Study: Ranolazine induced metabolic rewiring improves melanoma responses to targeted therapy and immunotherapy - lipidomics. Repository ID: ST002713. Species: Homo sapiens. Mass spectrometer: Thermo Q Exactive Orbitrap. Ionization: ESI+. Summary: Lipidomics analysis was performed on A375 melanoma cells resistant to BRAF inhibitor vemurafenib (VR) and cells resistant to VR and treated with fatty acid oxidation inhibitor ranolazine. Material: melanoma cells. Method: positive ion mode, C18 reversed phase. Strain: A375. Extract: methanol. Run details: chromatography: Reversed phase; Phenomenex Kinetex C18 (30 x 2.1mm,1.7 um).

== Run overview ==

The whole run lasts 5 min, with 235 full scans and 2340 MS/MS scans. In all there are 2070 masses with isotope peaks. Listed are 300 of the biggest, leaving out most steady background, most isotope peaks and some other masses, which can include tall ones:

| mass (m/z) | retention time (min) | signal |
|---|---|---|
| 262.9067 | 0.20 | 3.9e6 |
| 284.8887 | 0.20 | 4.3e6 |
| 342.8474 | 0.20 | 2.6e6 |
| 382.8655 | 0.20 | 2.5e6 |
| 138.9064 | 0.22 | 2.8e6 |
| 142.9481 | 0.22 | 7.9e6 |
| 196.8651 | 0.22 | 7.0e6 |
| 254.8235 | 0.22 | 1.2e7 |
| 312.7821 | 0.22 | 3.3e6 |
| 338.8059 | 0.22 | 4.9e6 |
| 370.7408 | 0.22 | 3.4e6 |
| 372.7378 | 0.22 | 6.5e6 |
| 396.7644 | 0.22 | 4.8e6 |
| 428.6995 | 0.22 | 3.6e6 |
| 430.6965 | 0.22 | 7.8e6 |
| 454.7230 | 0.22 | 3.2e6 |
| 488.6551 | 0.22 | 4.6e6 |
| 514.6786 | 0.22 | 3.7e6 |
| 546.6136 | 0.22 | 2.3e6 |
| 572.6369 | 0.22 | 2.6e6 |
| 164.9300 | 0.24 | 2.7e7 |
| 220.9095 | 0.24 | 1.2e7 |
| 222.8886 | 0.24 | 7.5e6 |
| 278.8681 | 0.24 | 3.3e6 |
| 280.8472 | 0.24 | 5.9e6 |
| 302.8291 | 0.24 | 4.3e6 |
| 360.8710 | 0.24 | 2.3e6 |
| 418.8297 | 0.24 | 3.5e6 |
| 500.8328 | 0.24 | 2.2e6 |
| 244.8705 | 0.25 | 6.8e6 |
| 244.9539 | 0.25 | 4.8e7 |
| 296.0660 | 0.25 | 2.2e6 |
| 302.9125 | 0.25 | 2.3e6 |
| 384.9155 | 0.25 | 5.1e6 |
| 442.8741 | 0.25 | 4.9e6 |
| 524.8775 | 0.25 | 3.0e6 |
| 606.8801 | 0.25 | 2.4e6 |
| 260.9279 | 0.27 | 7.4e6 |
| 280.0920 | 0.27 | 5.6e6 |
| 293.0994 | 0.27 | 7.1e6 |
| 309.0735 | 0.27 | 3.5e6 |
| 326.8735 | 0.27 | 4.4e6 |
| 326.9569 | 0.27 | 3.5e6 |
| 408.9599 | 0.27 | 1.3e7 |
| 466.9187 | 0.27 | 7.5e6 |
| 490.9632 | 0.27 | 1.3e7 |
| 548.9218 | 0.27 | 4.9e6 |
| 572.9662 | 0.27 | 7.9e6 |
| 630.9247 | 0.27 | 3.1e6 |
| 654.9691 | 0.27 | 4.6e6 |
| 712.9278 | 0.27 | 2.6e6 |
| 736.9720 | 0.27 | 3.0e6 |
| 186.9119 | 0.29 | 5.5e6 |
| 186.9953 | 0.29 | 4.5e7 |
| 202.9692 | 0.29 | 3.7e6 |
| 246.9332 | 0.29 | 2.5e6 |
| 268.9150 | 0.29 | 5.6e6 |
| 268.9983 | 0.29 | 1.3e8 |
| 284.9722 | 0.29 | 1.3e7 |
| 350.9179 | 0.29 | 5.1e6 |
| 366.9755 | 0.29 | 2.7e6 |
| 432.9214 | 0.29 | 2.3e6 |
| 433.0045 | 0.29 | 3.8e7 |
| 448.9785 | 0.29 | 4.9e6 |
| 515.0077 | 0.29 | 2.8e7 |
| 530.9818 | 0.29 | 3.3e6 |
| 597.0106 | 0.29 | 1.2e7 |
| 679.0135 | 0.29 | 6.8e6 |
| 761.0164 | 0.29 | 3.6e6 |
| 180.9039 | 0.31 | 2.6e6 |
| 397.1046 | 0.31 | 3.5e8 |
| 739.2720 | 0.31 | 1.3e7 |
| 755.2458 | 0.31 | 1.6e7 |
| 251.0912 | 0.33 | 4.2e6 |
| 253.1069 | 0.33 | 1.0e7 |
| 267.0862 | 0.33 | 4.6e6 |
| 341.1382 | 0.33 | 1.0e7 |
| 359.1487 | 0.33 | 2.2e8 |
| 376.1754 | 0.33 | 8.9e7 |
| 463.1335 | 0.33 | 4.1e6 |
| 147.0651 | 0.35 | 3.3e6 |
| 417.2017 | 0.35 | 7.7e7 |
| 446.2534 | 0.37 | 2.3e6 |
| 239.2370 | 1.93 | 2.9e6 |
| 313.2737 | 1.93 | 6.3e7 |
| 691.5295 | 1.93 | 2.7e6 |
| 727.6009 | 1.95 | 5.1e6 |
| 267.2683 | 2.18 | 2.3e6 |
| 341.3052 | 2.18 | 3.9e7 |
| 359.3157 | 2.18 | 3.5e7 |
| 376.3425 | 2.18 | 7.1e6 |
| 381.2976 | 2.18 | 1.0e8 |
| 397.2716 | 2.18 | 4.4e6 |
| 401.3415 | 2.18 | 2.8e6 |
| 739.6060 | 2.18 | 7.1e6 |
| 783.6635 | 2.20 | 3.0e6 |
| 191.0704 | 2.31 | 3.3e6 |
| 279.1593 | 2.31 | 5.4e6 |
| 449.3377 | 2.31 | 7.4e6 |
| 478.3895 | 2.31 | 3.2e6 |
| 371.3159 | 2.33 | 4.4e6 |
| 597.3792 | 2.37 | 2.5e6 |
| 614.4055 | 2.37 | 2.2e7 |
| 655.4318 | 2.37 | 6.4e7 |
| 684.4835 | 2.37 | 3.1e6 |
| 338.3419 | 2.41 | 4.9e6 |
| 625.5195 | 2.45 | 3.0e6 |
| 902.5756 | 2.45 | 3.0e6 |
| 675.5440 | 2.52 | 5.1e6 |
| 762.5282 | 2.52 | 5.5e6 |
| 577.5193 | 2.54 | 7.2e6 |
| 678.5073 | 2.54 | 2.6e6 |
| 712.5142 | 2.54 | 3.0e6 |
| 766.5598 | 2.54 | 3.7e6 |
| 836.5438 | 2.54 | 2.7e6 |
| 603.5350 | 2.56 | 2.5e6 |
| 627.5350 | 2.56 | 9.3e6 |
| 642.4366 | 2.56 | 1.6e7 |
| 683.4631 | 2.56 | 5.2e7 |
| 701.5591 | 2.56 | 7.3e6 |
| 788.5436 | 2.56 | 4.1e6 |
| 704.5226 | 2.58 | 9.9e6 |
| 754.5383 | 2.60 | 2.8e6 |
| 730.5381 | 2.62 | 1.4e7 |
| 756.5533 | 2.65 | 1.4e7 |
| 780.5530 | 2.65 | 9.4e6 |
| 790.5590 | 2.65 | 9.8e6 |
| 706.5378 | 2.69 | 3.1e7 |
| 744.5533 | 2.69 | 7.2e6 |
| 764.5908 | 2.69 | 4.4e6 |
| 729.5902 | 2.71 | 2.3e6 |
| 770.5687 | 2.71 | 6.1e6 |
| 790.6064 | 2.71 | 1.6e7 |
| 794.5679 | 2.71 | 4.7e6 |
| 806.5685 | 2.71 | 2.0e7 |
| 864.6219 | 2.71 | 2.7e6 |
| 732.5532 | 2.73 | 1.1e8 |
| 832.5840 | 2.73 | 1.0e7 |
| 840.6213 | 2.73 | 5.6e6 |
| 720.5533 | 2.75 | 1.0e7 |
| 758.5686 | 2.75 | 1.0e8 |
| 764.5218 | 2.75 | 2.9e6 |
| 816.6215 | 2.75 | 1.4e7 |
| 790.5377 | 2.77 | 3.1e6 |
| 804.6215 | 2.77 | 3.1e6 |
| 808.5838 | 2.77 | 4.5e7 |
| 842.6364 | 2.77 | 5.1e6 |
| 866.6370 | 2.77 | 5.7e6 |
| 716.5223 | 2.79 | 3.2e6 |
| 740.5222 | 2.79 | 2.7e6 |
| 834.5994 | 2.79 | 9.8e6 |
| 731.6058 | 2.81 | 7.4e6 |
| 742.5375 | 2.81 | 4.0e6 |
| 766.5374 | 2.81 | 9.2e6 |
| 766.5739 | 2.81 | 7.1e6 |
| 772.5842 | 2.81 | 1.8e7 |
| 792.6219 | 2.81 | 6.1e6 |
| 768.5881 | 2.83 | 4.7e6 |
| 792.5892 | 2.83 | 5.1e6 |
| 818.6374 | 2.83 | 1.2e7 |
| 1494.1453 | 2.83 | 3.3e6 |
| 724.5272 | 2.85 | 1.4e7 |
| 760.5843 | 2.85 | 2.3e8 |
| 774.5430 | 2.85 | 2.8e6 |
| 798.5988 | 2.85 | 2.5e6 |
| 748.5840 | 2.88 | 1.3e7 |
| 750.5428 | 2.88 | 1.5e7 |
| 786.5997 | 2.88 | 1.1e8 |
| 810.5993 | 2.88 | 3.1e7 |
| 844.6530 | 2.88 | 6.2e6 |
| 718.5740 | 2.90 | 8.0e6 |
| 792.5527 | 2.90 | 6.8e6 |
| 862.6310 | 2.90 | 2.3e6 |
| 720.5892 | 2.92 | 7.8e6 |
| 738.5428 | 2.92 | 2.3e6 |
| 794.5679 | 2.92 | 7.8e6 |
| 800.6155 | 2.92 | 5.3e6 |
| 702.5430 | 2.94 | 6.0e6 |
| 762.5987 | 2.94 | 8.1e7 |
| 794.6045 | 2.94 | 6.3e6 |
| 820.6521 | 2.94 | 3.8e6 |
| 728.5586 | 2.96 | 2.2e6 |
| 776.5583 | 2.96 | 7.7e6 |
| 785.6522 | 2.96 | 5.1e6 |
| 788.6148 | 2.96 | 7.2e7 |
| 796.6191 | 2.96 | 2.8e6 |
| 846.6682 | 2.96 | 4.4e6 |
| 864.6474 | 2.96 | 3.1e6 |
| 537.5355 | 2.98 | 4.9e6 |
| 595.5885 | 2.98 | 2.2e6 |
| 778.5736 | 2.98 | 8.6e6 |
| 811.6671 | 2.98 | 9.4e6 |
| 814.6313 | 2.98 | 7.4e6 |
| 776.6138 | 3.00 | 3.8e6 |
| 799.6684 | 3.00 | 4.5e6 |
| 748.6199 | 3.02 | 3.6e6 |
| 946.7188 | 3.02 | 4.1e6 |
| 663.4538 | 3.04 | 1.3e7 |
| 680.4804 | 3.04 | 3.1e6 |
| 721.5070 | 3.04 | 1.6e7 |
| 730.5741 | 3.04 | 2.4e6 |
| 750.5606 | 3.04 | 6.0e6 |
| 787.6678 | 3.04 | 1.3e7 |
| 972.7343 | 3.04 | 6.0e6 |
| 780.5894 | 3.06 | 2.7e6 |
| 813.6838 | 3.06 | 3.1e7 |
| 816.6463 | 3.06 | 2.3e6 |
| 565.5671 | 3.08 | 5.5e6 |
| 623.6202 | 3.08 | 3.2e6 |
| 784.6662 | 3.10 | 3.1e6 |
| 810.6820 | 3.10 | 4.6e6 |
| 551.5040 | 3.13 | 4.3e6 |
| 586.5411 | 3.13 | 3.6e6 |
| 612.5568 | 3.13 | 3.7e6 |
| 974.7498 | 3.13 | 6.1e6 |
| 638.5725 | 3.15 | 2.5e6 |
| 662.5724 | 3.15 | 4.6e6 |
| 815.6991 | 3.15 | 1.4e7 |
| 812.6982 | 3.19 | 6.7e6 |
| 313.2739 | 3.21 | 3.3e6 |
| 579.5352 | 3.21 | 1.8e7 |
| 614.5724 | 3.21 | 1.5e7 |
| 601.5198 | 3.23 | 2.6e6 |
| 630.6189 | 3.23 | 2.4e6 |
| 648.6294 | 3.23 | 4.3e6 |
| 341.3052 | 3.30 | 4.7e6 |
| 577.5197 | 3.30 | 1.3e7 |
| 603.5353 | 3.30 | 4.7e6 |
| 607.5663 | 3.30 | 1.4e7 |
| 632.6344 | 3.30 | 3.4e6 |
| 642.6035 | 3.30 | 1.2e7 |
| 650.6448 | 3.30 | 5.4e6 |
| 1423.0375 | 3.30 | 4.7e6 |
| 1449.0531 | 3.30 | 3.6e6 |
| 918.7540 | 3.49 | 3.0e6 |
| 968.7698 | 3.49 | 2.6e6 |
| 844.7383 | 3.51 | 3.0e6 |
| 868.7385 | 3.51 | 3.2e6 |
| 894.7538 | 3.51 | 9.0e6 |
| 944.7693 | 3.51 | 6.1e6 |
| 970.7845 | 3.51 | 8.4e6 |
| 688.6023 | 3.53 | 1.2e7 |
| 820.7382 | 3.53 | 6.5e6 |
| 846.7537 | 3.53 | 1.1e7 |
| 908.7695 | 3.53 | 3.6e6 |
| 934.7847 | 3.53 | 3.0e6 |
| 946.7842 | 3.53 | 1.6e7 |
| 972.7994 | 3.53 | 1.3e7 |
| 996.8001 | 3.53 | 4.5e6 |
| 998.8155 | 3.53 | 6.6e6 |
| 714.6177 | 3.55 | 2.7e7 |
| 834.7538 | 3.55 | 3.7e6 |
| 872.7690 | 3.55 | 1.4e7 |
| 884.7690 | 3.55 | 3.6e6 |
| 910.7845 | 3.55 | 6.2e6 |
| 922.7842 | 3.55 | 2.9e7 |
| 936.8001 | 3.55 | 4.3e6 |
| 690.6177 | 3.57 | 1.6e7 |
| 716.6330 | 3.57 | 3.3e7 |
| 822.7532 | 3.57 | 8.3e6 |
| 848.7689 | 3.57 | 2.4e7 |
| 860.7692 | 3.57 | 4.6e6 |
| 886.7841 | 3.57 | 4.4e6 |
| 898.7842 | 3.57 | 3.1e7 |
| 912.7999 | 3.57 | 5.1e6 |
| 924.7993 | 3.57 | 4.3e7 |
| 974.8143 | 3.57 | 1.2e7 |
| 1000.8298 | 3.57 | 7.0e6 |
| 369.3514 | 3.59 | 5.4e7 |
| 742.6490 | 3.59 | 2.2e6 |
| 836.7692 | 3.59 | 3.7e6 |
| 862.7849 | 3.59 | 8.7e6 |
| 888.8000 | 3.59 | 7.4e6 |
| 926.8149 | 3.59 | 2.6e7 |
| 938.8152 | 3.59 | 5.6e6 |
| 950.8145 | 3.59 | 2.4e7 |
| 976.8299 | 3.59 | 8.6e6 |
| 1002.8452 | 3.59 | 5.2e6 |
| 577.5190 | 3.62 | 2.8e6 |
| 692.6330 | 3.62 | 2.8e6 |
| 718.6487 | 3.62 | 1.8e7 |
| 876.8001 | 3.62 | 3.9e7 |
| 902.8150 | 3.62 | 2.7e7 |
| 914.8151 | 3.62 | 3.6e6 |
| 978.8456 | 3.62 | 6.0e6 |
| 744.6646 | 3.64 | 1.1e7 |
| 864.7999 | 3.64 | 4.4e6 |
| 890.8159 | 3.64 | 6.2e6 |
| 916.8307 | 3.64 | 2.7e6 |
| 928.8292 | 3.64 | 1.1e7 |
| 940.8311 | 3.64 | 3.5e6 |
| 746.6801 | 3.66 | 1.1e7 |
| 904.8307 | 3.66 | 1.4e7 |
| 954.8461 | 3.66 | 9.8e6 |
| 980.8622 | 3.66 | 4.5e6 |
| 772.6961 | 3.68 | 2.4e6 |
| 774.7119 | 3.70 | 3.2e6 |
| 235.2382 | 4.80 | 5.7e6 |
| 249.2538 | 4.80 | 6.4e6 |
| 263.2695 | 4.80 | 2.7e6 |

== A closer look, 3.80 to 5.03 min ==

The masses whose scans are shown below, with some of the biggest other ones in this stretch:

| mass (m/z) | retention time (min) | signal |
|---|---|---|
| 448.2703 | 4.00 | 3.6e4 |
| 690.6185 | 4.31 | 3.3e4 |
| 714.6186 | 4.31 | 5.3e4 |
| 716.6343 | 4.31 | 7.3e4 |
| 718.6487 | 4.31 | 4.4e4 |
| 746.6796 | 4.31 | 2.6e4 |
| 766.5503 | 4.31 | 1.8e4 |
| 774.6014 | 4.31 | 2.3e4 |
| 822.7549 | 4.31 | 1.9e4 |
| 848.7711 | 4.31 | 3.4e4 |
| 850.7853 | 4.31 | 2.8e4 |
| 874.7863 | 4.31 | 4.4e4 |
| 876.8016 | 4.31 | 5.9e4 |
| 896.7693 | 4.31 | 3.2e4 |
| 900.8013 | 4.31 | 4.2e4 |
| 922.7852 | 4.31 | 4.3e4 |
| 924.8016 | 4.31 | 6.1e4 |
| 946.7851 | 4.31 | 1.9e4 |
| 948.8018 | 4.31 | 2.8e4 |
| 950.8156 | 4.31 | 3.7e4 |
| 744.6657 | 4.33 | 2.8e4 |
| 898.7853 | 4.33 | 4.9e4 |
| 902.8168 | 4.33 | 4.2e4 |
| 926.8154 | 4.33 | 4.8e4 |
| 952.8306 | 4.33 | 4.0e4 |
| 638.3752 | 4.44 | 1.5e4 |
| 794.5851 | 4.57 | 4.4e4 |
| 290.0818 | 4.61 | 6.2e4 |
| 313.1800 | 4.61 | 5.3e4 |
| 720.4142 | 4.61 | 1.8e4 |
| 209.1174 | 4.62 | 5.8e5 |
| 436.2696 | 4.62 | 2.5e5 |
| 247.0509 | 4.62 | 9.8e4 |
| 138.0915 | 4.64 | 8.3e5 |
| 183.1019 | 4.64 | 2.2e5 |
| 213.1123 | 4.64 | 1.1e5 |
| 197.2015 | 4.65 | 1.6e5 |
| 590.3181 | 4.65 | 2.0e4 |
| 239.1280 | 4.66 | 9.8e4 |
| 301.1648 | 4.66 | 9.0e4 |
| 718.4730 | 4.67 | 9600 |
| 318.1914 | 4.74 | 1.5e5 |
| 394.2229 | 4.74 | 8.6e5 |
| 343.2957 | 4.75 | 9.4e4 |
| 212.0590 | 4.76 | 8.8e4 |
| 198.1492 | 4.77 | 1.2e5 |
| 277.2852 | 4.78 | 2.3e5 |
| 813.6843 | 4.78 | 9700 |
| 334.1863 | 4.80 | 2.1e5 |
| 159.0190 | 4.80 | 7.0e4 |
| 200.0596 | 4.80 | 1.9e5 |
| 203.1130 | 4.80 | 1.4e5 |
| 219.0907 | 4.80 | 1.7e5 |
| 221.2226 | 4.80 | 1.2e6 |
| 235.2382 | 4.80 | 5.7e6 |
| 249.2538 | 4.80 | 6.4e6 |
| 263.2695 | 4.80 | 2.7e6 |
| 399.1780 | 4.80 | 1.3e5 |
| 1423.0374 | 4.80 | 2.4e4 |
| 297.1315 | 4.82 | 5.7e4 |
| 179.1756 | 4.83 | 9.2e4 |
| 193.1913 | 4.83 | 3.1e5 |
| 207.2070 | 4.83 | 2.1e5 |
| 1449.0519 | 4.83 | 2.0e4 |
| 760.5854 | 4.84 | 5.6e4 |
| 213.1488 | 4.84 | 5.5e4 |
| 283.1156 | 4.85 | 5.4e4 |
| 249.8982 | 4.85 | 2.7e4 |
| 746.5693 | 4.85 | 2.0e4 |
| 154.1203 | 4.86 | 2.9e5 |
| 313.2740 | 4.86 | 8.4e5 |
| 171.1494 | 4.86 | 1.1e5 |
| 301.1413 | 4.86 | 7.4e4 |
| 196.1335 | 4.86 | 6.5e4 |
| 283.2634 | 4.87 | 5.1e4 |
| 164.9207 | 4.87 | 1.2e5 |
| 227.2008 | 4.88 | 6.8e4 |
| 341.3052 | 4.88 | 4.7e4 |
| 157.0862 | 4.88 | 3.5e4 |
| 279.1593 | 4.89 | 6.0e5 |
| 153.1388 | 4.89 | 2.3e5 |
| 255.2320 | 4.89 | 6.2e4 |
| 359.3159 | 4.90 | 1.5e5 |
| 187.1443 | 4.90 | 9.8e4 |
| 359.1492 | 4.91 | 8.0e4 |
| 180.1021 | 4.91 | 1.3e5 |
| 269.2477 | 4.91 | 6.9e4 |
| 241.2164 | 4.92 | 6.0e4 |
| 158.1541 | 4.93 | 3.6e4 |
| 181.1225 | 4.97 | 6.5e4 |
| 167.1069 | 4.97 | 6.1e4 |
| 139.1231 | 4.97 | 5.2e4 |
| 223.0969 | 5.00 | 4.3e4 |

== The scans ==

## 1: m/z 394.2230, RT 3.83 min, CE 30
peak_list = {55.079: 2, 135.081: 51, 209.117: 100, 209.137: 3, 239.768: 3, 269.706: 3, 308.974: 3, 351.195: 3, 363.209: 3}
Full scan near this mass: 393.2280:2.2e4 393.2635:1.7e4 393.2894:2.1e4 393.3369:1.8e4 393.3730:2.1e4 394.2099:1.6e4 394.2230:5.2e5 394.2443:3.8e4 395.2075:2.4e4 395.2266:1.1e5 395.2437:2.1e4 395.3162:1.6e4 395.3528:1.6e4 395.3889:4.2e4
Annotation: [M+NH4]+ of C21H28O6, probably Bisphenol A bis(2,3-dihydroxypropyl) ether, CC(C)(c1ccc(OCC(O)CO)cc1)c1ccc(OCC(O)CO)cc1. Class: Benzene and substituted derivatives.
Peaks:
m/z 209.117 C12H17O3+ (piece *C(C)(C)c1ccc(OCC(O)CO)cc1)
m/z 135.081 C9H11O+
Structure candidates for C21H28O6 [M+NH4]+, most likely first:
0.85 Bisphenol A bis(2,3-dihydroxypropyl) ether, CC(C)(c1ccc(OCC(O)CO)cc1)c1ccc(OCC(O)CO)cc1
0.15 not listed

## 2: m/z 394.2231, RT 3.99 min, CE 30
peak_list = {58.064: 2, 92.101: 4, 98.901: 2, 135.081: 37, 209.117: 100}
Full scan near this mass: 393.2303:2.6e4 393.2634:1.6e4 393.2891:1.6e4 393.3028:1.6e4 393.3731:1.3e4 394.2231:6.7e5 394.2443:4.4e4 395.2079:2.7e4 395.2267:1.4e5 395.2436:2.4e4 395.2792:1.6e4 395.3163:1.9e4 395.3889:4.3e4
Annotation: Tentatively Bisphenol A bis(2,3-dihydroxypropyl) ether, CC(C)(c1ccc(OCC(O)CO)cc1)c1ccc(OCC(O)CO)cc1 (C21H28O6, [M+NH4]+).
Peaks:
m/z 209.117 C12H17O3+
m/z 135.081 C9H11O+
Structure candidates for C21H28O6 [M+NH4]+, most likely first:
0.54 Bisphenol A bis(2,3-dihydroxypropyl) ether, CC(C)(c1ccc(OCC(O)CO)cc1)c1ccc(OCC(O)CO)cc1
0.46 not listed

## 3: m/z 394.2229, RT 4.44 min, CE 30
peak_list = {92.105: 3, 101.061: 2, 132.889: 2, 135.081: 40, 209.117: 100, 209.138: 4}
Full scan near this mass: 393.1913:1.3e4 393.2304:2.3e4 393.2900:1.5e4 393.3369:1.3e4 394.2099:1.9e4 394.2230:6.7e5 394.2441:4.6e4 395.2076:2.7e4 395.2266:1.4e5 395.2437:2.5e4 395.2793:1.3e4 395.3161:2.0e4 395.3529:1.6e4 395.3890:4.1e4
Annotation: Tentatively Bisphenol A bis(2,3-dihydroxypropyl) ether, CC(C)(c1ccc(OCC(O)CO)cc1)c1ccc(OCC(O)CO)cc1 (C21H28O6, [M+NH4]+). Class: Benzene and substituted derivatives.
Peaks:
m/z 209.117 C12H17O3+
m/z 135.081 C9H11O+
Structure candidates for C21H28O6 [M+NH4]+, most likely first:
0.54 Bisphenol A bis(2,3-dihydroxypropyl) ether, CC(C)(c1ccc(OCC(O)CO)cc1)c1ccc(OCC(O)CO)cc1
0.46 not listed

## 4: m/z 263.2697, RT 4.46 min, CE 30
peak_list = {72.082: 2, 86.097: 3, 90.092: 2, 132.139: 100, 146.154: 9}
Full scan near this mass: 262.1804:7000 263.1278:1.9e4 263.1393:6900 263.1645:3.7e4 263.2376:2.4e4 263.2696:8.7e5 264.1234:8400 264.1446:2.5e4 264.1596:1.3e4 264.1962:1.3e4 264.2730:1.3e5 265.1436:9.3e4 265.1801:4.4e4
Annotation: The ion at 132.139 would be the monomer if this is a proton-bound dimer. Small ions: 146.154 C8H20NO+, 132.139 C7H18NO+. No formula scored well. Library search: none.

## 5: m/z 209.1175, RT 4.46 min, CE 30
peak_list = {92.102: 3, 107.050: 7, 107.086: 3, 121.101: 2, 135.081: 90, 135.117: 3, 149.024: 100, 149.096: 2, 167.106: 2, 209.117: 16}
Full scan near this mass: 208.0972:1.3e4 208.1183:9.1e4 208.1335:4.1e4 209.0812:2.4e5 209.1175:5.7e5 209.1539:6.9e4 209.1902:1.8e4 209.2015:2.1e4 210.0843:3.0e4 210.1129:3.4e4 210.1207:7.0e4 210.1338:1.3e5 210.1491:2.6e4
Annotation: The ion is C12H17O3+. May be an in-source fragment.

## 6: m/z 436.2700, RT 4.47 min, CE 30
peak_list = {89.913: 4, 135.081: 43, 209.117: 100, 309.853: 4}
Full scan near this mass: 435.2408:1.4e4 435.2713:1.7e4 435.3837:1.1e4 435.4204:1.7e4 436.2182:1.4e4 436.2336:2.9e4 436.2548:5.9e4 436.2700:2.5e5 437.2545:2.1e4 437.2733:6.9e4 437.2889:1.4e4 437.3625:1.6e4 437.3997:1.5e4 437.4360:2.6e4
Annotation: [M+NH4]+ of C24H34O6, probably CC(C)OCC(O)COc1ccc(C(C)(C)c2ccc(OCC(O)CO)cc2)cc1. This scan alone may not settle the call.
Peaks:
m/z 209.117 C12H17O3+
m/z 135.081 C9H11O+
Structure candidates for C24H34O6 [M+NH4]+, most likely first:
0.73 CC(C)OCC(O)COc1ccc(C(C)(C)c2ccc(OCC(O)CO)cc2)cc1
0.27 not listed

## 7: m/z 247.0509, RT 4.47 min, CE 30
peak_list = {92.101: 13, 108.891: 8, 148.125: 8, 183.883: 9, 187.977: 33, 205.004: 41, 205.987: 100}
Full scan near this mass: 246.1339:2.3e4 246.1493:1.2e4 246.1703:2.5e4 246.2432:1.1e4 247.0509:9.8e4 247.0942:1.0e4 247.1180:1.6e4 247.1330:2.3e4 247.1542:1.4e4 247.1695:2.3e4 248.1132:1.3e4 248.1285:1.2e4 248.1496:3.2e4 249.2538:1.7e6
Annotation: Likely inorganic or metal-containing ion. The spectrum may be mixed.

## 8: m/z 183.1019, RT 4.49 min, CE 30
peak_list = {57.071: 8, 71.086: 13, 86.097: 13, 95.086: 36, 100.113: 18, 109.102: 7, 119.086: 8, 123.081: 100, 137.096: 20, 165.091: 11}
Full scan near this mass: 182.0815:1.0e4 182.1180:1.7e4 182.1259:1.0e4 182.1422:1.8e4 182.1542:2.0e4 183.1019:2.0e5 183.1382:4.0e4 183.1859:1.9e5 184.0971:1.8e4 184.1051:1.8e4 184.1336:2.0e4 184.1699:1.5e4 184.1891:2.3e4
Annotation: Mass differences fit C2H4O2 to 123.081. Small ions: 119.086 C9H11+, 109.102 C8H13+, 95.086 C7H11+, 71.086 C5H11+, 57.071 C4H9+. No formula scored well. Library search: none. The spectrum may be mixed.

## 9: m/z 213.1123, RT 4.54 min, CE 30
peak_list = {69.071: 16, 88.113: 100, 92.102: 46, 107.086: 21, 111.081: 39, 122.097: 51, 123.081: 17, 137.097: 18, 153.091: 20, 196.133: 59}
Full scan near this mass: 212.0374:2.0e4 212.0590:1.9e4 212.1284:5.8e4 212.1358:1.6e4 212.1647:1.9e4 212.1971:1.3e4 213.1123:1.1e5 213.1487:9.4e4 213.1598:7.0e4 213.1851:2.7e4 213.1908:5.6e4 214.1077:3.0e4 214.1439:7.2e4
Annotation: Best ion formula, uncertain: C11H17O4+. The call may need more than this one scan. Some main peaks are unassigned, so the spectrum may be mixed. The spectrum may be mixed.

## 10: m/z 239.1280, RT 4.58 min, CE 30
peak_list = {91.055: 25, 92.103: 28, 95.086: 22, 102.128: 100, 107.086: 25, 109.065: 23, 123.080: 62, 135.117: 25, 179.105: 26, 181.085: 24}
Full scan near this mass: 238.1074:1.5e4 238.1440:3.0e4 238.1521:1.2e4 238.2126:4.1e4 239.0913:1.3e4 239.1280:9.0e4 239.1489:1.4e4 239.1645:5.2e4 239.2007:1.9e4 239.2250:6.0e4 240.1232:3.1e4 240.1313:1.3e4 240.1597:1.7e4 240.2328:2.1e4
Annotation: The ion is C13H19O4+. May be an in-source fragment. The spectrum may be mixed.

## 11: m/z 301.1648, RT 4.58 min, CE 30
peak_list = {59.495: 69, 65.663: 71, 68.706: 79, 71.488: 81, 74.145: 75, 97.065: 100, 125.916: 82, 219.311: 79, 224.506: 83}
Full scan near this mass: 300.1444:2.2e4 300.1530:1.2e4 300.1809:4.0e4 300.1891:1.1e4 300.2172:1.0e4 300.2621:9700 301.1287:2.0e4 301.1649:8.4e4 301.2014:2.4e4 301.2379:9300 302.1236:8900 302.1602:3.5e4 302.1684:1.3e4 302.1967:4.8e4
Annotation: Best ion formula, uncertain: C15H25O6+. This ion alone may not settle the call. Some main peaks are unassigned, so the spectrum may be mixed.

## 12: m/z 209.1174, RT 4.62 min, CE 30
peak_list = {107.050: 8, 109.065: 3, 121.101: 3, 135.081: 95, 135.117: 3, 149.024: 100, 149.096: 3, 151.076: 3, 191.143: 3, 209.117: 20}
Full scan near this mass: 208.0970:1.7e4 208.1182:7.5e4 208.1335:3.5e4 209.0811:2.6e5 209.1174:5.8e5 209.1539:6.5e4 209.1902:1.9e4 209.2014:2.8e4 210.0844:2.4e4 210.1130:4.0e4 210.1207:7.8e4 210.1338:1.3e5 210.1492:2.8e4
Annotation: The ion is C12H17O3+. May be an in-source fragment.

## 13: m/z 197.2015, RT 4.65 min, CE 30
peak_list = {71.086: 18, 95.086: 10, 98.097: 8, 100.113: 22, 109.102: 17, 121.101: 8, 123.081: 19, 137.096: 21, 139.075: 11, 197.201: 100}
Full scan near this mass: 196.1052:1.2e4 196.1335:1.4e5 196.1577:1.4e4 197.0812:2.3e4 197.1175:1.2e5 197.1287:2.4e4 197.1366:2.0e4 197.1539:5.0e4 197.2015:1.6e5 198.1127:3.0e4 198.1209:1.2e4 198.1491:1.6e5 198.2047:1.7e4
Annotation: Best ion formula, uncertain: C12H25N2+. The call may need more than this one scan. The spectrum may be mixed.
Peaks:
m/z 197.201 C12H25N2+ precursor
m/z 109.102 C8H13+
m/z 100.113 C6H14N+
m/z 98.097 C6H12N+
m/z 95.086 C7H11+
m/z 71.086 C5H11+

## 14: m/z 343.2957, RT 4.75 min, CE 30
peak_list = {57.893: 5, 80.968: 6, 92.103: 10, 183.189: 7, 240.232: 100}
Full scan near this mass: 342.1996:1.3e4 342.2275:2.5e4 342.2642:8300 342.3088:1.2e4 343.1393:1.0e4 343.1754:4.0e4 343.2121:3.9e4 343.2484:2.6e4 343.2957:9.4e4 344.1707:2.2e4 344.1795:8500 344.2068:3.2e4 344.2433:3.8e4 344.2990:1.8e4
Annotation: The ion is C19H39N2O3+.
Peaks:
m/z 240.232 C15H30NO+

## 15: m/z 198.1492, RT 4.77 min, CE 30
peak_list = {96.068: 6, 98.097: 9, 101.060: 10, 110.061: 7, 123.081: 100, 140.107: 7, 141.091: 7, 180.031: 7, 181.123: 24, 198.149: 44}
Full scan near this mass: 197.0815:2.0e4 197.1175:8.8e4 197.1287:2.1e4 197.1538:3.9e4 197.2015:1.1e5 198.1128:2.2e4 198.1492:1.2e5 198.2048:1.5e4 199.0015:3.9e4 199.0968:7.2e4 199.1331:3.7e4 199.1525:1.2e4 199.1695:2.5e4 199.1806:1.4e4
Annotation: The ion is C11H20NO2+.
Peaks:
m/z 198.149 C11H20NO2+ precursor
m/z 181.123 C11H17O2+
m/z 141.091 C8H13O2+
m/z 140.107 C8H14NO+
m/z 123.081 C8H11O+
m/z 110.061 C6H8NO+
m/z 101.060 C5H9O2+
m/z 98.097 C6H12N+

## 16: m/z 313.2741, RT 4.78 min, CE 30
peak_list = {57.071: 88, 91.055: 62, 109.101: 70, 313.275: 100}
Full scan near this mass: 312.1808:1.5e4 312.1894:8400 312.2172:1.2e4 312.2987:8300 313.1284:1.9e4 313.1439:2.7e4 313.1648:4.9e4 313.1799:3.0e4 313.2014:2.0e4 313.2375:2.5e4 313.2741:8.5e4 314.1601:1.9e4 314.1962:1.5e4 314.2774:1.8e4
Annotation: The ion is C19H37O3+.
Peaks:
m/z 313.275 C19H37O3+ precursor
m/z 109.101 C8H13+
m/z 91.055 C7H7+
m/z 57.071 C4H9+
Structure candidates for C19H36O3 [M+H]+, most likely first:
0.14 Methyl-11-Ketostearat, CCCCCCCC(=O)CCCCCCCCCC(=O)OC
0.05 Methyl 5-oxooctadecanoate, CCCCCCCCCCCCCC(=O)CCCC(=O)OC
0.03 methyl 4-ketostearate, CCCCCCCCCCCCCCC(=O)CCC(=O)OC
0.78 not listed

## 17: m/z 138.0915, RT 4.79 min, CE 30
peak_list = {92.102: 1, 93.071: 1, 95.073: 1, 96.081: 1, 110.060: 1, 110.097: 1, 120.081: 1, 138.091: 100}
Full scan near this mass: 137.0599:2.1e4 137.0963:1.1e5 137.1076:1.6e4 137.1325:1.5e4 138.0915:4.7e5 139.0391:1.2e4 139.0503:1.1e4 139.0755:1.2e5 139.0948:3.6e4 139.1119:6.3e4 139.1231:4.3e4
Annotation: The ion is C8H12NO+.
Peaks:
m/z 138.091 C8H12NO+ precursor
m/z 120.081 C8H10N+
m/z 110.097 C7H12N+
m/z 110.060 C6H8NO+
m/z 96.081 C6H10N+
m/z 93.071 C7H9+

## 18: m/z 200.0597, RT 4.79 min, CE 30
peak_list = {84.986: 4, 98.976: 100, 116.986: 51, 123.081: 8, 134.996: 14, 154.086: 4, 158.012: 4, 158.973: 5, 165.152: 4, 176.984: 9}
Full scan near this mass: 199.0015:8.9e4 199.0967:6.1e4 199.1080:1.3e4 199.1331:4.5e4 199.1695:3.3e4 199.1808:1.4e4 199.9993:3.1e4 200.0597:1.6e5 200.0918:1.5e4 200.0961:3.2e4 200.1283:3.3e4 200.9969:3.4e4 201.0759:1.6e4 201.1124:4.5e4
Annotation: Likely calcium adduct ion: CaC7H14NO3+. The spectrum may be mixed.

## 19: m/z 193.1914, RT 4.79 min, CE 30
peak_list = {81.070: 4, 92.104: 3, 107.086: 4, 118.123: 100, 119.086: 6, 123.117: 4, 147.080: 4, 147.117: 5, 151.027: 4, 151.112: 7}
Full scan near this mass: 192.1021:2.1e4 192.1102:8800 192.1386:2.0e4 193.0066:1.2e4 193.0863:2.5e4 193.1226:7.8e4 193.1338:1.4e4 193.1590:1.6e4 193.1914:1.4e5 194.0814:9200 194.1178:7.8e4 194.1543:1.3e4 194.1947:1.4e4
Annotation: Small ions: 118.123 C6H16NO+. No formula scored well. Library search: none. The spectrum may be mixed.

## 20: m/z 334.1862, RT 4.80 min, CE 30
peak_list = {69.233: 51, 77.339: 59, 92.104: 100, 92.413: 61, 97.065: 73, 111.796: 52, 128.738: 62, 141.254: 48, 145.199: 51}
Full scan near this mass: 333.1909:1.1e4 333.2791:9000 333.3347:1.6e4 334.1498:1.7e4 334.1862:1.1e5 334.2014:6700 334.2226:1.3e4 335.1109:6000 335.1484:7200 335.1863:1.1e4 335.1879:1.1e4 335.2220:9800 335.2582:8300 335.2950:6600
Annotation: The ion is C15H28NO7+. This scan alone may not settle the call. Some main peaks are unassigned, so the spectrum may be mixed.

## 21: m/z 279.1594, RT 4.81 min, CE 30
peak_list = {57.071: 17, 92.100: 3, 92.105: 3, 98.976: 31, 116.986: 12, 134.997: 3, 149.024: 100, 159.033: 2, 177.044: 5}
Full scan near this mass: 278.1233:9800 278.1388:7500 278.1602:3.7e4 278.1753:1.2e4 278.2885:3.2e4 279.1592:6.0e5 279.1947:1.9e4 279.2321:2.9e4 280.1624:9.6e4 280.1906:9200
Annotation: Tentatively MEHP, CCCCC(CC)COC(=O)c1ccccc1C(=O)O (C16H22O4, [M+H]+).
Peaks:
m/z 149.024 C8H5O3+
m/z 57.071 C4H9+
Structure candidates for C16H22O4 [M+H]+, most likely first:
0.55 MEHP, CCCCC(CC)COC(=O)c1ccccc1C(=O)O
0.08 Dibutyl phthalate, CCCCOC(=O)c1ccccc1C(=O)OCCCC
0.06 Octyl hydrogen phthalate, CCCCCCCCOC(=O)c1ccccc1C(=O)O
0.04 Diisobutyl phthalate, CC(C)COC(=O)c1ccccc1C(=O)OCC(C)C
0.27 not listed

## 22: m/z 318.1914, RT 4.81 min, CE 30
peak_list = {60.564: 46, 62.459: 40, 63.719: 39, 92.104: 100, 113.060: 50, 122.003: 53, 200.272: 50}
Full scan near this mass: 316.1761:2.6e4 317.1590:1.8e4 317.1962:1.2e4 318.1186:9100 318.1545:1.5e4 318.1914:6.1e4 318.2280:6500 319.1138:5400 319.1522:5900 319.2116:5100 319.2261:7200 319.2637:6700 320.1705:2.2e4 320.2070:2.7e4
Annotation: Best ion formula, uncertain: C15H28NO6+. This scan alone may not settle the call. Some main peaks are unassigned, so the spectrum may be mixed.

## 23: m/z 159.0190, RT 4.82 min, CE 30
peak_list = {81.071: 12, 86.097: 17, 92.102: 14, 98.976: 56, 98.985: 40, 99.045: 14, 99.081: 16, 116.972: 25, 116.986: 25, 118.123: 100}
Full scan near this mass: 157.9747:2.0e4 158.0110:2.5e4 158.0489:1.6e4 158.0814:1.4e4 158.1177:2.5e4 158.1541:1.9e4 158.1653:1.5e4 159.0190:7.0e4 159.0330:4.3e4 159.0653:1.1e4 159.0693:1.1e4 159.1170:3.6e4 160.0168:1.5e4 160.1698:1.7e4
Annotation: No formula scored well. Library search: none. The spectrum may be mixed.

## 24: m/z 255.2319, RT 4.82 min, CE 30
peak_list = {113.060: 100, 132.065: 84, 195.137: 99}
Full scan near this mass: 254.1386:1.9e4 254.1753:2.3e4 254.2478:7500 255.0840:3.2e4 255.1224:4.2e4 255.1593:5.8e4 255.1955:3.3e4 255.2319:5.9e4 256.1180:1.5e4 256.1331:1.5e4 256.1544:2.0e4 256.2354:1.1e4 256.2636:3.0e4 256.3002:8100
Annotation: Best ion formula, uncertain: C16H31O2+. The spectrum may be mixed.

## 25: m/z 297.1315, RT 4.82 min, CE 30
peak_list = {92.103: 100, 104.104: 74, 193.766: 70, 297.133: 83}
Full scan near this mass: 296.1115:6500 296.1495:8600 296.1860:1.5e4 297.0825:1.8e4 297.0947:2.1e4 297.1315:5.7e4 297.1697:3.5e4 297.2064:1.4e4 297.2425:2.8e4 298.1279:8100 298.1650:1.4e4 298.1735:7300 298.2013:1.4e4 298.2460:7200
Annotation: Best ion formula, uncertain: C13H22NaO6+. This ion alone may not settle the call. Some main peaks are unassigned, so the spectrum may be mixed. The spectrum may be mixed.

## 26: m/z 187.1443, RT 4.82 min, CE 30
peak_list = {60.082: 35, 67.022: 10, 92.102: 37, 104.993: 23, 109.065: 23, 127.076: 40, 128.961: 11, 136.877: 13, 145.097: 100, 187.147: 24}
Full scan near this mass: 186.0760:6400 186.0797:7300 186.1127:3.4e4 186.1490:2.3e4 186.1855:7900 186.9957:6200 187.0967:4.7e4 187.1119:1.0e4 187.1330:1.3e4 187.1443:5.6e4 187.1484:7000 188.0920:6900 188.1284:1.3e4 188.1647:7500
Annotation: The ion is C9H19N2O2+. This ion alone may not settle the call.
Peaks:
m/z 187.147 C9H19N2O2+ precursor
m/z 145.097 C6H13N2O2+
m/z 127.076 C7H11O2+
m/z 109.065 C7H9O+
m/z 60.082 C3H10N+

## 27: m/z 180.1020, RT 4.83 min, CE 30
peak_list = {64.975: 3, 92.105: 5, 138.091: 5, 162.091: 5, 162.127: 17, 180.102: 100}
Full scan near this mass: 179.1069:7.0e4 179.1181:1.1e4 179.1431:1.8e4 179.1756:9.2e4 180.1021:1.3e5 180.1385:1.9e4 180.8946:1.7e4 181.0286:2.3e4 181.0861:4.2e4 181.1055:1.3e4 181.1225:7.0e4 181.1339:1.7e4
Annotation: Likely formula C10H13NO2 ([M+H]+, ion C10H14NO2+).

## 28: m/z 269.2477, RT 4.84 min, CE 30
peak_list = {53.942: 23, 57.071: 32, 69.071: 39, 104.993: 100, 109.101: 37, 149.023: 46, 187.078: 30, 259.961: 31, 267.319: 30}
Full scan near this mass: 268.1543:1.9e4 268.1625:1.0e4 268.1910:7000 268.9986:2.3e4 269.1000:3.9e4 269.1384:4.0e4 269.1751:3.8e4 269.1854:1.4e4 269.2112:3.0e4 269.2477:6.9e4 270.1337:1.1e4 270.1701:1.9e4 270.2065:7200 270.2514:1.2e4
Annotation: Best ion formula, uncertain: C17H33O2+. Some main peaks are unassigned, so the spectrum may be mixed. The spectrum may be mixed.

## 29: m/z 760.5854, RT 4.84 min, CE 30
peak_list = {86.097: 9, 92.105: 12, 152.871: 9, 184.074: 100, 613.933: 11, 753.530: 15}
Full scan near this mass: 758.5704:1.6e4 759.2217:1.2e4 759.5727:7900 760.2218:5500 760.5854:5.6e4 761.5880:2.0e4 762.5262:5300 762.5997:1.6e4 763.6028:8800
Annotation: phosphatidylcholine; PC 34:1; C42H82NO8P; [M+H]+.
Peaks:
m/z 184.074 C5H15NO4P+
m/z 86.097 C5H12N+

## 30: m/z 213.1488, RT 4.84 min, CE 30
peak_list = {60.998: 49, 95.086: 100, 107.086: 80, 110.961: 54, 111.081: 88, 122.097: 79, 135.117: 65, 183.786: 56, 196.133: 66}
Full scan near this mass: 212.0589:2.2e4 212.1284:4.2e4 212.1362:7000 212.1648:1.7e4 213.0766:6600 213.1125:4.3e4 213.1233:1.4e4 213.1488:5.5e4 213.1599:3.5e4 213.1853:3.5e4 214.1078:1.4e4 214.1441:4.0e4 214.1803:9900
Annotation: Best ion formula, uncertain: C12H21O3+. The spectrum may be mixed.
Peaks:
m/z 135.117 C10H15+
m/z 111.081 C7H11O+
m/z 107.086 C8H11+
m/z 95.086 C7H11+
Structure candidates for C12H20O3 [M+H]+, most likely first:
0.14 2-[(1S,3S)-3-acetyl-2,2-dimethylcyclobutyl]ethyl acetate, CC(=O)OCCC1CC(C(C)=O)C1(C)C
0.05 C=CC1(C)C(C)CCC(O)C1C(=O)OC
0.04 (5-ethyl-4-methyl-2-prop-2-enyloxolan-3-yl) acetate, C=CCC1OC(CC)C(C)C1OC(C)=O
0.77 not listed

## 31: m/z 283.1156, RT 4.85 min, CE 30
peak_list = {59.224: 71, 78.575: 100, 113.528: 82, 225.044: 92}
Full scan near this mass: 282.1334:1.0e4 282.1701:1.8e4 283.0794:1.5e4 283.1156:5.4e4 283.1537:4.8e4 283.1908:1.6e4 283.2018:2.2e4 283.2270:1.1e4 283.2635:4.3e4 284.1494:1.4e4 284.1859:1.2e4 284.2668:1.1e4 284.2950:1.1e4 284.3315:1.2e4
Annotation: Best ion formula, uncertain: C12H20NaO6+. This ion alone may not settle the call. Some main peaks are unassigned, so the spectrum may be mixed. The spectrum may be mixed.

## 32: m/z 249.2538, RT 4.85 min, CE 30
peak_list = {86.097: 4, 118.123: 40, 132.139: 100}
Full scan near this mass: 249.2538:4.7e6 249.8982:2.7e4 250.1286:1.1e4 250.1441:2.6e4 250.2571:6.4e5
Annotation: Small ions: 132.139 C7H18NO+, 118.123 C6H16NO+. No formula scored well. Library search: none.

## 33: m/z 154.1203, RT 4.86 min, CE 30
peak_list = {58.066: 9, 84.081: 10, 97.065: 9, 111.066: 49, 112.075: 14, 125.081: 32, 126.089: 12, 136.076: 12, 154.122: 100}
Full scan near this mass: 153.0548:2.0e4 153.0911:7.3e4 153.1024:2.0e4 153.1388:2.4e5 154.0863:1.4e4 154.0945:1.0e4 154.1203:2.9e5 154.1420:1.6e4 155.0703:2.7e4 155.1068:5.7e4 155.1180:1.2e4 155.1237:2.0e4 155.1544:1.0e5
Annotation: Best ion formula, uncertain: C7H17NNaO+. This scan alone may not settle the call.
Peaks:
m/z 154.122 C7H17NNaO+ precursor
m/z 126.089 C5H13NNaO+
m/z 112.075 C4H11NNaO+
m/z 84.081 C5H10N+
m/z 58.066 C3H8N+
Structure candidates for C7H17NO [M+Na]+, most likely first:
0.18 N,N-diethylpropan-2-amine oxide, CC[N+]([O-])(CC)C(C)C
0.05 N,N-diethylpropan-1-amine oxide, CCC[N+]([O-])(CC)CC (in silico)
0.77 not listed

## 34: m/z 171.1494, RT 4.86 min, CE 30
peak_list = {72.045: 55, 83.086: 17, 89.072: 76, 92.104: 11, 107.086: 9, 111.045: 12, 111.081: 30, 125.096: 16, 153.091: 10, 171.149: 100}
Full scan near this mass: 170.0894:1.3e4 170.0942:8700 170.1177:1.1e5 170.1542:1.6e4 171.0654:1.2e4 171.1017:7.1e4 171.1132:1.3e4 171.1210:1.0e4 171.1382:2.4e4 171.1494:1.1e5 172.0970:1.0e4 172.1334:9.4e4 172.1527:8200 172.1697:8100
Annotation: Tentatively 3-Cyclohexyl-1,1-dimethylurea, CN(C)C(=O)NC1CCCCC1 (C9H18N2O, [M+H]+). The spectrum may be mixed.
Peaks:
m/z 171.149 C9H19N2O+ precursor
m/z 125.096 C8H13O+
m/z 111.081 C7H11O+
m/z 107.086 C8H11+
m/z 89.072 C3H9N2O+
m/z 83.086 C6H11+
m/z 72.045 C3H6NO+
Structure candidates for C9H18N2O [M+H]+, most likely first:
0.63 3-Cyclohexyl-1,1-dimethylurea, CN(C)C(=O)NC1CCCCC1
0.37 not listed

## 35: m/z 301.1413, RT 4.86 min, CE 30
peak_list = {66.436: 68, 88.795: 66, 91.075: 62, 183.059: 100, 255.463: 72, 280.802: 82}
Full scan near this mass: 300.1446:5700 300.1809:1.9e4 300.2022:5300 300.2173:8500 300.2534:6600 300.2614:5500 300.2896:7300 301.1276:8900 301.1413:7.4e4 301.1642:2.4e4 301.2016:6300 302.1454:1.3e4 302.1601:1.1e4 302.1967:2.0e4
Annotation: Best ion formula, uncertain: C16H22NaO4+. Some main peaks are unassigned, so the spectrum may be mixed.

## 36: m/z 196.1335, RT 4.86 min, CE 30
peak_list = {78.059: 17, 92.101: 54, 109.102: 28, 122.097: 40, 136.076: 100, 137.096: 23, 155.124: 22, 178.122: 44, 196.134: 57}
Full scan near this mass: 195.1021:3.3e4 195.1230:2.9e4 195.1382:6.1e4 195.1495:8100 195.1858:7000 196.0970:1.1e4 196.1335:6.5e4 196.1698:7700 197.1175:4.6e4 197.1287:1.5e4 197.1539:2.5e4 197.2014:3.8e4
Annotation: The ion is C11H18NO2+.
Peaks:
m/z 196.134 C11H18NO2+ precursor
m/z 137.096 C9H13O+
m/z 136.076 C8H10NO+
m/z 122.097 C8H12N+
m/z 109.102 C8H13+

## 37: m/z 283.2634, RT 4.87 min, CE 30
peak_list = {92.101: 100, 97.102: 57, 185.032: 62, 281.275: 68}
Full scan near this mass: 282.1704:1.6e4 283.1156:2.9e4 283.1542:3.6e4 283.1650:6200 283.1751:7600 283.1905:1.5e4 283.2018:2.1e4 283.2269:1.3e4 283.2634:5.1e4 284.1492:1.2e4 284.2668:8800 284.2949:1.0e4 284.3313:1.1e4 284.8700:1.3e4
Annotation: Best ion formula, uncertain: C18H35O2+. Some main peaks are unassigned, so the spectrum may be mixed. The spectrum may be mixed.

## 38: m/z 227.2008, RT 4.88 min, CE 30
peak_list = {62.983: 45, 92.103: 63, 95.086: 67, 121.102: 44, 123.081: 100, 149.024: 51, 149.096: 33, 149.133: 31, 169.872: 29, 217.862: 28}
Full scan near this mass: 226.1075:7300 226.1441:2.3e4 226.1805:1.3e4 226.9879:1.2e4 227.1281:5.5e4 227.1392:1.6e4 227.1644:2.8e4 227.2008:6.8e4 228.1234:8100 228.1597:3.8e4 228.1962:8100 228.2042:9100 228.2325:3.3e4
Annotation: Best ion formula, uncertain: C14H27O2+. Some main peaks are unassigned, so the spectrum may be mixed. The spectrum may be mixed.

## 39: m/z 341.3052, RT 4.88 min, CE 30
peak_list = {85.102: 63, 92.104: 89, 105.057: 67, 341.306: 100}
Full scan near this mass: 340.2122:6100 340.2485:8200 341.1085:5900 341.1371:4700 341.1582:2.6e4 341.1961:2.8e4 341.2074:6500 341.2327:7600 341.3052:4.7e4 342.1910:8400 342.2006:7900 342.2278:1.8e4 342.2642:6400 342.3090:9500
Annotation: Best ion formula, uncertain: C21H41O3+. This scan alone may not settle the call. The spectrum may be mixed.

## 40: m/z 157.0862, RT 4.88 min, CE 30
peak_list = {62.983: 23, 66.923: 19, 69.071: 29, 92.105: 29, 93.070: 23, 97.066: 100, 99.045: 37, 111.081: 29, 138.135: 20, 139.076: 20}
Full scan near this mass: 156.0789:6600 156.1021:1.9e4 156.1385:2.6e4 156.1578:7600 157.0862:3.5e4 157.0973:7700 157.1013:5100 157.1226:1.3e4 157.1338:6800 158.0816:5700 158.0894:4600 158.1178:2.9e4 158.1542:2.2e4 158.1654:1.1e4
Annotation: Likely formula C8H12O3 ([M+H]+, ion C8H13O3+). The spectrum may be mixed.
Peaks:
m/z 139.076 C8H11O2+
m/z 111.081 C7H11O+
m/z 99.045 C5H7O2+
m/z 97.066 C6H9O+
m/z 93.070 C7H9+
m/z 69.071 C5H9+

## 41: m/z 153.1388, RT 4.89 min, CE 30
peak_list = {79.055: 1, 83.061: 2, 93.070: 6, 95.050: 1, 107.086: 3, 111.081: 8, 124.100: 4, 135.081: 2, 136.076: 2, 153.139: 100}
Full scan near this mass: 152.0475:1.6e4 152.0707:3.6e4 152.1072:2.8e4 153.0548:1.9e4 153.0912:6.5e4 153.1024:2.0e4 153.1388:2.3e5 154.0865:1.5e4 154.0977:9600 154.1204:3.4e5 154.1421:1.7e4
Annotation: Best ion formula, uncertain: C9H17N2+.
Peaks:
m/z 153.139 C9H17N2+ precursor
m/z 107.086 C8H11+
m/z 93.070 C7H9+
m/z 83.061 C4H7N2+
m/z 79.055 C6H7+

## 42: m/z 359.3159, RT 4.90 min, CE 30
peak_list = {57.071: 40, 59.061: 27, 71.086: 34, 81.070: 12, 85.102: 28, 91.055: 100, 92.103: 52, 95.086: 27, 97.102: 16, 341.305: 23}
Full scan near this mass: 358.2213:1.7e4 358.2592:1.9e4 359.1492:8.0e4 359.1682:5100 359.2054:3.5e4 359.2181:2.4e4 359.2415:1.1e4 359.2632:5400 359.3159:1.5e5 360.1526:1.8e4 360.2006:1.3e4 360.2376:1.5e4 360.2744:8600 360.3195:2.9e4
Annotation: Probably MG 18:0, C21H42O4, as [M+H]+. The spectrum may be mixed.
Peaks:
m/z 341.305 C21H41O3+
m/z 97.102 C7H13+
m/z 95.086 C7H11+
m/z 91.055 C7H7+
m/z 85.102 C6H13+
m/z 81.070 C6H9+
m/z 71.086 C5H11+
m/z 57.071 C4H9+

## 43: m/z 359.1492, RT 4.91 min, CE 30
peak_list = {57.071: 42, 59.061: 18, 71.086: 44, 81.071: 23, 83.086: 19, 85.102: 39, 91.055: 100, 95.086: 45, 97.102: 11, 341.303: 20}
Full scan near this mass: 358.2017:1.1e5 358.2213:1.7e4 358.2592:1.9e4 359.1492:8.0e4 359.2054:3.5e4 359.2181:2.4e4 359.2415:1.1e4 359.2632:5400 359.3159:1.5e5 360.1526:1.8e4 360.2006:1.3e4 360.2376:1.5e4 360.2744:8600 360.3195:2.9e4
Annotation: Best ion formula, uncertain: C20H23O6+. This ion alone may not settle the call. The spectrum may be mixed.
Peaks:
m/z 97.102 C7H13+
m/z 95.086 C7H11+
m/z 91.055 C7H7+
m/z 85.102 C6H13+
m/z 83.086 C6H11+
m/z 81.071 C6H9+
m/z 71.086 C5H11+
m/z 57.071 C4H9+

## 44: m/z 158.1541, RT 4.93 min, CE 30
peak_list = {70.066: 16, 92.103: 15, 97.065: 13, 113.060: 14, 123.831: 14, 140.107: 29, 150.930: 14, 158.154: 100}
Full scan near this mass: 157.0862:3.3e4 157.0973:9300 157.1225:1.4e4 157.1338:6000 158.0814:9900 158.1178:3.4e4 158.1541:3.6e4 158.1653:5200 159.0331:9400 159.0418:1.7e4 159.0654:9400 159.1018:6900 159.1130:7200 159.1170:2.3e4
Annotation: Best ion formula, uncertain: C9H20NO+. The spectrum may be mixed.

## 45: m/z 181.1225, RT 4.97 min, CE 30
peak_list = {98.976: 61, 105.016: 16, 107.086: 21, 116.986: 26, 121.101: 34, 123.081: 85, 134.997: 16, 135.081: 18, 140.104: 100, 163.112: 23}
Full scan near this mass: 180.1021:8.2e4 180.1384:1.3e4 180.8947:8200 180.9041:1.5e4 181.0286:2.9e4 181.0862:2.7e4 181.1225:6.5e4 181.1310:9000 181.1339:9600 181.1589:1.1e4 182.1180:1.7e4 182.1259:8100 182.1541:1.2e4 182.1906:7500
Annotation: Likely formula C11H16O2 ([M+H]+, ion C11H17O2+). Some main peaks are unassigned, so the spectrum may be mixed. The spectrum may be mixed.

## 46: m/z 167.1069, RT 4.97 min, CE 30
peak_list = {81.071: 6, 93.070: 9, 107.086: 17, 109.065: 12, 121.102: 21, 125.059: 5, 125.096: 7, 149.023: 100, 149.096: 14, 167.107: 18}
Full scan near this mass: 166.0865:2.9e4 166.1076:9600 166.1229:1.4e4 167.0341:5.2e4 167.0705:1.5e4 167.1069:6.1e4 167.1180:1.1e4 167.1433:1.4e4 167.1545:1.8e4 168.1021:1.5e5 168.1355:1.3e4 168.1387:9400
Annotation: The ion is C10H15O2+. The spectrum may be mixed.

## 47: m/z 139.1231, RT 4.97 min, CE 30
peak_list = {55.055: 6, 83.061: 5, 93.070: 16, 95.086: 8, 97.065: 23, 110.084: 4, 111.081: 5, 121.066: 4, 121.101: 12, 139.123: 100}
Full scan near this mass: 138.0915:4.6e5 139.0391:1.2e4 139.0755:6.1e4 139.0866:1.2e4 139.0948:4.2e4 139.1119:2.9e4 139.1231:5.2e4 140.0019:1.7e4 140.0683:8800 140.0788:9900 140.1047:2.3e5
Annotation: Likely formula C8H14N2 ([M+H]+, ion C8H15N2+). The spectrum may be mixed.

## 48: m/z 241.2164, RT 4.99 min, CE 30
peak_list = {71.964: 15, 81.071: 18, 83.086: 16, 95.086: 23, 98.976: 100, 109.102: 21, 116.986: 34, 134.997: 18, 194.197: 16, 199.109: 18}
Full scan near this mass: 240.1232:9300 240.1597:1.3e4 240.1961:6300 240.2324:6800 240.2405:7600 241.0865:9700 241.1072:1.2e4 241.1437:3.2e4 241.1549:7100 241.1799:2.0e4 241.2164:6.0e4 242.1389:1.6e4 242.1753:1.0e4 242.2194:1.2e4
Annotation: The ion is C15H29O2+. This scan alone may not settle the call. Some main peaks are unassigned, so the spectrum may be mixed. The spectrum may be mixed.

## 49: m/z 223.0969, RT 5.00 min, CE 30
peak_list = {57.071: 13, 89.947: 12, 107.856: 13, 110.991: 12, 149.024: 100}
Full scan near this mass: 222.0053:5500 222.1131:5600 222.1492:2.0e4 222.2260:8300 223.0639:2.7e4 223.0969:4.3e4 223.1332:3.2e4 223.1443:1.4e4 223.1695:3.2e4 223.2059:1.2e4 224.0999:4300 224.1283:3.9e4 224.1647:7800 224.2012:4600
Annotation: Tentatively Diethyl phthalate, CCOC(=O)c1ccccc1C(=O)OCC or a related isomer (C12H14O4, [M+H]+). The spectrum may be mixed.
Peaks:
m/z 149.024 C8H5O3+
m/z 57.071 C4H9+
Structure candidates for C12H14O4 [M+H]+, most likely first:
0.36 Diethyl phthalate, CCOC(=O)c1ccccc1C(=O)OCC
0.13 Monobutyl phthalate, CCCCOC(=O)c1ccccc1C(=O)O
0.51 not listed

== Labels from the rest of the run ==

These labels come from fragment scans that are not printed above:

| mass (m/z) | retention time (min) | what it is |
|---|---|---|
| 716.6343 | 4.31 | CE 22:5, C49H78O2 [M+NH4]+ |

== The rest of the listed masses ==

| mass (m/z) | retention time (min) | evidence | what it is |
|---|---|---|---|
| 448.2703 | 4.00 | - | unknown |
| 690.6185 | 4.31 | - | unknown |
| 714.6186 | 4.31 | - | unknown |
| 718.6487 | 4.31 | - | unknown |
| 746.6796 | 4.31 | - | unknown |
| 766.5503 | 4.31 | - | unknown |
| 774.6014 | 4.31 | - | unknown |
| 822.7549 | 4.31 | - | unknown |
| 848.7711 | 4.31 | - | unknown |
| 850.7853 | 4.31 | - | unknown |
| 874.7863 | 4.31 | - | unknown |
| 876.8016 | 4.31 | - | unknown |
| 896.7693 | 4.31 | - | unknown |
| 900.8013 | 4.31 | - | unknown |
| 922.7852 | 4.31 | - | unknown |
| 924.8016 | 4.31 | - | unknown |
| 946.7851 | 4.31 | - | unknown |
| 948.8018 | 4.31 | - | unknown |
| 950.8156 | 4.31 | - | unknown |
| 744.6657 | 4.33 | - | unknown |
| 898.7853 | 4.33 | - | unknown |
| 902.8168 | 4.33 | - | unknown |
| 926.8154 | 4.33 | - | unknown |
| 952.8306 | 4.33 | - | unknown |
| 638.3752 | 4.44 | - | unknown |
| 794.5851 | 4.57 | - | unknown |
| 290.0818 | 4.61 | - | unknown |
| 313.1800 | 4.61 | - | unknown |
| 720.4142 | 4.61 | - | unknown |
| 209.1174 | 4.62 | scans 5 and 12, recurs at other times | probably C12H17O3+ (perhaps background, or a peak's tail) |
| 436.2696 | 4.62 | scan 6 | likely CC(C)OCC(O)COc1ccc(C(C)(C)c2ccc(OCC(O)CO)cc2)cc1, C24H34O6 [M+NH4]+, usually a lab contaminant |
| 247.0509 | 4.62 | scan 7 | probably an inorganic or metal-containing ion |
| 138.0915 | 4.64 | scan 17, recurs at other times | C8H12NO+ (perhaps background, or a peak's tail) |
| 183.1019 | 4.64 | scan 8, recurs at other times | unknown (perhaps background, or a peak's tail) |
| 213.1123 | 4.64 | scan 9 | tentatively C11H17O4+ (the spectrum may be mixed) |
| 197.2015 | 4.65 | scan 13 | tentatively C12H25N2+ (the spectrum may be mixed) |
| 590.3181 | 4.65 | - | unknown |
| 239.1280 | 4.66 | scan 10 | probably C13H19O4+ (the spectrum may be mixed) |
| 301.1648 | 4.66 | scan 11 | tentatively C15H25O6+ (the spectrum may be mixed) |
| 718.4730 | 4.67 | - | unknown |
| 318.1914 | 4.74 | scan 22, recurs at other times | tentatively C15H28NO6+ (the spectrum may be mixed) (perhaps background, or a peak's tail) |
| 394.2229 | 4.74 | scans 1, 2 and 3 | likely Bisphenol A bis(2,3-dihydroxypropyl) ether, C21H28O6 [M+NH4]+, usually a lab contaminant |
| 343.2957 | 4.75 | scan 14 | C19H39N2O3+ |
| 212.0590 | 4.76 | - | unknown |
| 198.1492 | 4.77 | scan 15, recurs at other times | C11H20NO2+ (perhaps background, or a peak's tail) |
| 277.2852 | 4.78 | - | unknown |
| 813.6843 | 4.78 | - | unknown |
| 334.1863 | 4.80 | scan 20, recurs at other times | probably C15H28NO7+ (the spectrum may be mixed) (perhaps background, or a peak's tail) |
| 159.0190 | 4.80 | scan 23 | unknown |
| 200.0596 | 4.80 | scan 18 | probably a calcium adduct ion |
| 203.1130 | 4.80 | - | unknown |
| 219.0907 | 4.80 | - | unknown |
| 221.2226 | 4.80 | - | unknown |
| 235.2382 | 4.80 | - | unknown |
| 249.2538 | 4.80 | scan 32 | unknown |
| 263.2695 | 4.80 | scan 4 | unknown |
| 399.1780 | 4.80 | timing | probably [M+Na]+ of the molecule that gives 394.2229 (likely Bisphenol A bis(2,3-dihydroxypropyl) ether), usually a lab contaminant |
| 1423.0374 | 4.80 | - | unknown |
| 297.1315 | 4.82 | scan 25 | tentatively C13H22NaO6+ (the spectrum may be mixed) |
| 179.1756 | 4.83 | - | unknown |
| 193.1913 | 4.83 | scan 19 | unknown |
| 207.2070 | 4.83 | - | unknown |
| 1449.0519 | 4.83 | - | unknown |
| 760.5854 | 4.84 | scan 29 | PC 34:1, C42H82NO8P [M+H]+ |
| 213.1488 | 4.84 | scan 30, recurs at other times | tentatively C12H21O3+ (the spectrum may be mixed) (perhaps background, or a peak's tail) |
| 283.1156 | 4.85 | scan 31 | tentatively C12H20NaO6+ (the spectrum may be mixed) |
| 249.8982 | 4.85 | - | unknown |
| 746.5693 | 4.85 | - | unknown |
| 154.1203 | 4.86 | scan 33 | tentatively C7H17NNaO+ |
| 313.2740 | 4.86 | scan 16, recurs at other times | C19H37O3+ (perhaps background, or a peak's tail) |
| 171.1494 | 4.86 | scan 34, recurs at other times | tentatively 3-Cyclohexyl-1,1-dimethylurea, C9H18N2O [M+H]+ (the spectrum may be mixed) (perhaps background, or a peak's tail) |
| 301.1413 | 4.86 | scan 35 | tentatively C16H22NaO4+ (the spectrum may be mixed) |
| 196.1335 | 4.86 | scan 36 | C11H18NO2+ |
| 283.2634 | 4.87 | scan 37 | tentatively C18H35O2+ (the spectrum may be mixed) |
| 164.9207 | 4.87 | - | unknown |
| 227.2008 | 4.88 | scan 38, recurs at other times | tentatively C14H27O2+ (the spectrum may be mixed) (perhaps background, or a peak's tail) |
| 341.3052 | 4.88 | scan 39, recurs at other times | tentatively C21H41O3+ (the spectrum may be mixed) (perhaps background, or a peak's tail) |
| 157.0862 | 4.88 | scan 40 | probably C8H12O3 [M+H]+ (the spectrum may be mixed) |
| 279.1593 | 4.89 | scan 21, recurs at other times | tentatively MEHP, C16H22O4 [M+H]+, usually a lab contaminant (perhaps background, or a peak's tail) |
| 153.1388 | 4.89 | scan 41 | tentatively C9H17N2+ |
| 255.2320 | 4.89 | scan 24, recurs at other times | tentatively C16H31O2+ (the spectrum may be mixed) (perhaps background, or a peak's tail) |
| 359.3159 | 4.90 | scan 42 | likely MG 18:0, C21H42O4 [M+H]+ (the spectrum may be mixed) |
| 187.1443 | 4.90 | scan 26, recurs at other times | probably C9H19N2O2+ (perhaps background, or a peak's tail) |
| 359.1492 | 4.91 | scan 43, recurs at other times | tentatively C20H23O6+ (the spectrum may be mixed) (perhaps background, or a peak's tail) |
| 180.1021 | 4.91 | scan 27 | probably C10H13NO2 [M+H]+ |
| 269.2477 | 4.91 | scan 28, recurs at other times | tentatively C17H33O2+ (the spectrum may be mixed) (perhaps background, or a peak's tail) |
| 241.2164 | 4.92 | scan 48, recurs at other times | probably C15H29O2+ (the spectrum may be mixed) (perhaps background, or a peak's tail) |
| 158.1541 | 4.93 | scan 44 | tentatively C9H20NO+ (the spectrum may be mixed) |
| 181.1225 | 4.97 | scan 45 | probably C11H16O2 [M+H]+ (the spectrum may be mixed) |
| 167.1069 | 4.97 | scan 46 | probably C10H15O2+ (the spectrum may be mixed) |
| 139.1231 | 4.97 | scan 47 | probably C8H14N2 [M+H]+ (the spectrum may be mixed) |
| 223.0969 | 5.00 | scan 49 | tentatively Diethyl phthalate or an isomer, C12H14O4 [M+H]+ (the spectrum may be mixed), usually a lab contaminant |

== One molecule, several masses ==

- At 4.74 min, 2 masses probably come from one molecule, likely Bisphenol A bis(2,3-dihydroxypropyl) ether (C21H28O6), usually a lab contaminant: 394.2229 [M+NH4]+ and 399.1780 [M+Na]+.